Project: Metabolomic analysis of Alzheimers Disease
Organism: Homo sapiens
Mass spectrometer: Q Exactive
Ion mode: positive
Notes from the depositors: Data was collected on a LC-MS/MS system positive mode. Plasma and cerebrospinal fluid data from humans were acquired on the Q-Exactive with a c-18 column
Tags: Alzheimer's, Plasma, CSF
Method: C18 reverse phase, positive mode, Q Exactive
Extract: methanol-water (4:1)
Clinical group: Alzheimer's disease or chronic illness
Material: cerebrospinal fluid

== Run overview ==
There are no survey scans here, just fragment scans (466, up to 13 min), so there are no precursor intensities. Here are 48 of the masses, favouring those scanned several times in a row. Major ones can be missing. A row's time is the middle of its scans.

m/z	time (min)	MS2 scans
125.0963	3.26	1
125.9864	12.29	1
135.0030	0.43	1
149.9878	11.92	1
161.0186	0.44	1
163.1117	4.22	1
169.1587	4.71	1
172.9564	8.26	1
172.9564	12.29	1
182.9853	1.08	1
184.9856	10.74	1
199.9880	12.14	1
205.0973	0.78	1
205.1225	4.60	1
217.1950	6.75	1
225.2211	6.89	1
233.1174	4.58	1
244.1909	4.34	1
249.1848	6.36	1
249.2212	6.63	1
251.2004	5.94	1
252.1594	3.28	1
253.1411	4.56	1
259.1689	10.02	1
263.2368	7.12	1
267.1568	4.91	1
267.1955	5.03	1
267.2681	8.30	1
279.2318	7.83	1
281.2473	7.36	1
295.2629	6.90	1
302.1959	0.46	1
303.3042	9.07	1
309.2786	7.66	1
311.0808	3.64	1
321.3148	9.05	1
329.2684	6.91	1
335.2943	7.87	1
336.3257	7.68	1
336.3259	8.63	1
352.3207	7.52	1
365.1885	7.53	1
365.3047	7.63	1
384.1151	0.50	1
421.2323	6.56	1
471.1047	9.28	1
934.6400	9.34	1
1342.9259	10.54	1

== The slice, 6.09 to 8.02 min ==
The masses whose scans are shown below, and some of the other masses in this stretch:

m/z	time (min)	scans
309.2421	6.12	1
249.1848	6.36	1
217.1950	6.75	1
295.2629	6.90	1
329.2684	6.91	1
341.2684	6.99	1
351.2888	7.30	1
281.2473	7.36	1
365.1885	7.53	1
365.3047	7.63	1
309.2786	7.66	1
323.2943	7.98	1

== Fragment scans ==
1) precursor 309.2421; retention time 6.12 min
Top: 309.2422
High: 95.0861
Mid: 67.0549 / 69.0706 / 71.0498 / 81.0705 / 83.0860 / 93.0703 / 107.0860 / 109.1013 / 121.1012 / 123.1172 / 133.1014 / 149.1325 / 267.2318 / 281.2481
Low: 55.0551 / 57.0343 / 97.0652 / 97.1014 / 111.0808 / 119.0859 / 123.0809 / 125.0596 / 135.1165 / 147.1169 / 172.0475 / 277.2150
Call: Level 3: related to FA 18:3 methyl ester, with +O (+15.9949 Da). (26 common, 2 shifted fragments) So [M+H]+ of C19H32O3. The scaffold is a hypothesis.
Assigned peaks:
  309.2422 C19H33O3+ (precursor)
  149.1325 C11H17+
  147.1169 C11H15+
  135.1165 C10H15+
  133.1014 C10H13+
  123.1172 C9H15+
  123.0809 C8H11O+
  121.1012 C9H13+
  119.0859 C9H11+
  111.0808 C7H11O+
  109.1013 C8H13+
  107.0860 C8H11+
  97.1014 C7H13+
  97.0652 C6H9O+
  95.0861 C7H11+
  93.0703 C7H9+
  83.0860 C6H11+
  81.0705 C6H9+
  71.0498 C4H7O+
  69.0706 C5H9+
  67.0549 C5H7+
  55.0551 C4H7+

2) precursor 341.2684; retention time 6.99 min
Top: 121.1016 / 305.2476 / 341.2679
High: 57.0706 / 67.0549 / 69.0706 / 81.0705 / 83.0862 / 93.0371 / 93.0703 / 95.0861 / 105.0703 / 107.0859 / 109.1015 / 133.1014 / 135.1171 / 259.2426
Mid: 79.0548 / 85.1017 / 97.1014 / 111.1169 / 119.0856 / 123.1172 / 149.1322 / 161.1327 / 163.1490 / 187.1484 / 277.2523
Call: Ion formula C20H37O4+; adduct and structure open. Confidence 1.00.
Assigned peaks:
  341.2679 C20H37O4+ (precursor)
  305.2476 C20H33O2+ (loss of 2 H2O)
  259.2426 C19H31+
  187.1484 C14H19+
  163.1490 C12H19+
  161.1327 C12H17+
  149.1322 C11H17+
  135.1171 C10H15+
  133.1014 C10H13+
  123.1172 C9H15+
  121.1016 C9H13+
  119.0856 C9H11+
  111.1169 C8H15+
  109.1015 C8H13+
  107.0859 C8H11+
  105.0703 C8H9+
  97.1014 C7H13+
  95.0861 C7H11+
  93.0703 C7H9+
  85.1017 C6H13+
  83.0862 C6H11+
  81.0705 C6H9+
  79.0548 C6H7+
  69.0706 C5H9+
  67.0549 C5H7+
  57.0706 C4H9+

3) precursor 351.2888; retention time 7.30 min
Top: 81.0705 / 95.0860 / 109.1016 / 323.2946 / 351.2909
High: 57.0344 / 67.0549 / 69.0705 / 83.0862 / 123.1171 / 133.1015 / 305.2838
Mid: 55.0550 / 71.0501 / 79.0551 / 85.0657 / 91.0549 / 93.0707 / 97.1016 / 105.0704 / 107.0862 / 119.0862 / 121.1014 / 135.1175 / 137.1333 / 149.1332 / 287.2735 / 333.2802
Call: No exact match. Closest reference: MG 18:1 ([M+H-H2O]+ 339.2894), shifted by +12.0000 (+C). (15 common, 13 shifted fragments) Ion formula C22H39O3+. The scaffold is a hypothesis.
Assigned peaks:
  351.2909 C22H39O3+ (precursor)
  333.2802 C22H37O2+ (loss of H2O)
  149.1332 C11H17+
  137.1333 C10H17+
  135.1175 C10H15+
  133.1015 C10H13+
  123.1171 C9H15+
  121.1014 C9H13+
  119.0862 C9H11+
  109.1016 C8H13+
  107.0862 C8H11+
  105.0704 C8H9+
  97.1016 C7H13+
  95.0860 C7H11+
  93.0707 C7H9+
  91.0549 C7H7+
  85.0657 C5H9O+
  83.0862 C6H11+
  81.0705 C6H9+
  79.0551 C6H7+
  71.0501 C4H7O+
  69.0705 C5H9+
  67.0549 C5H7+
  57.0344 C3H5O+
  55.0550 C4H7+

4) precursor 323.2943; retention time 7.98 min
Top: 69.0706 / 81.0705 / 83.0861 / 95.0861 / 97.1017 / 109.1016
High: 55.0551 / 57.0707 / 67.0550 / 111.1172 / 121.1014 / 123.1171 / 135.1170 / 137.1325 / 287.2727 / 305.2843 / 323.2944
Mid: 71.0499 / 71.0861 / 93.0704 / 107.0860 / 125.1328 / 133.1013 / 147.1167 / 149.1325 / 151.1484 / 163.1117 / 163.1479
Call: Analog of FA 16:1; mass difference +68.0626, +C5H8. (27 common, 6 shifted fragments) Likely C21H38O2, observed as [M+H]+. The formula is firmer than the structure.
Assigned peaks:
  323.2944 C21H39O2+ (precursor)
  305.2843 C21H37O+ (loss of H2O)
  163.1479 C12H19+
  151.1484 C11H19+
  149.1325 C11H17+
  147.1167 C11H15+
  137.1325 C10H17+
  135.1170 C10H15+
  125.1328 C9H17+
  123.1171 C9H15+
  121.1014 C9H13+
  111.1172 C8H15+
  109.1016 C8H13+
  107.0860 C8H11+
  97.1017 C7H13+
  95.0861 C7H11+
  93.0704 C7H9+
  83.0861 C6H11+
  81.0705 C6H9+
  71.0861 C5H11+
  71.0499 C4H7O+
  69.0706 C5H9+
  67.0550 C5H7+
  57.0707 C4H9+
  55.0551 C4H7+

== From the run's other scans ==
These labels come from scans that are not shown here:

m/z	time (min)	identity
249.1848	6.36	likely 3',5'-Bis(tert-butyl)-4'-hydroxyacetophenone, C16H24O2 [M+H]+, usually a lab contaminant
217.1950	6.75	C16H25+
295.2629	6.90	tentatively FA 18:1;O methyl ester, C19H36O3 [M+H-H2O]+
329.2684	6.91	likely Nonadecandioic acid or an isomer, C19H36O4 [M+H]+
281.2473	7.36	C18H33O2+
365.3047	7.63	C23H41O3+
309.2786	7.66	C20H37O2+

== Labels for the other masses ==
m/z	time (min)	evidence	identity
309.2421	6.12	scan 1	probably C19H32O3 [M+H]+
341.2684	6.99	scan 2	C20H37O4+, in a PEG-type series, so probably a contaminant
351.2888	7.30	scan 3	C22H39O3+
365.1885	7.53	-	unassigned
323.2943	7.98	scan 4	probably C21H38O2 [M+H]+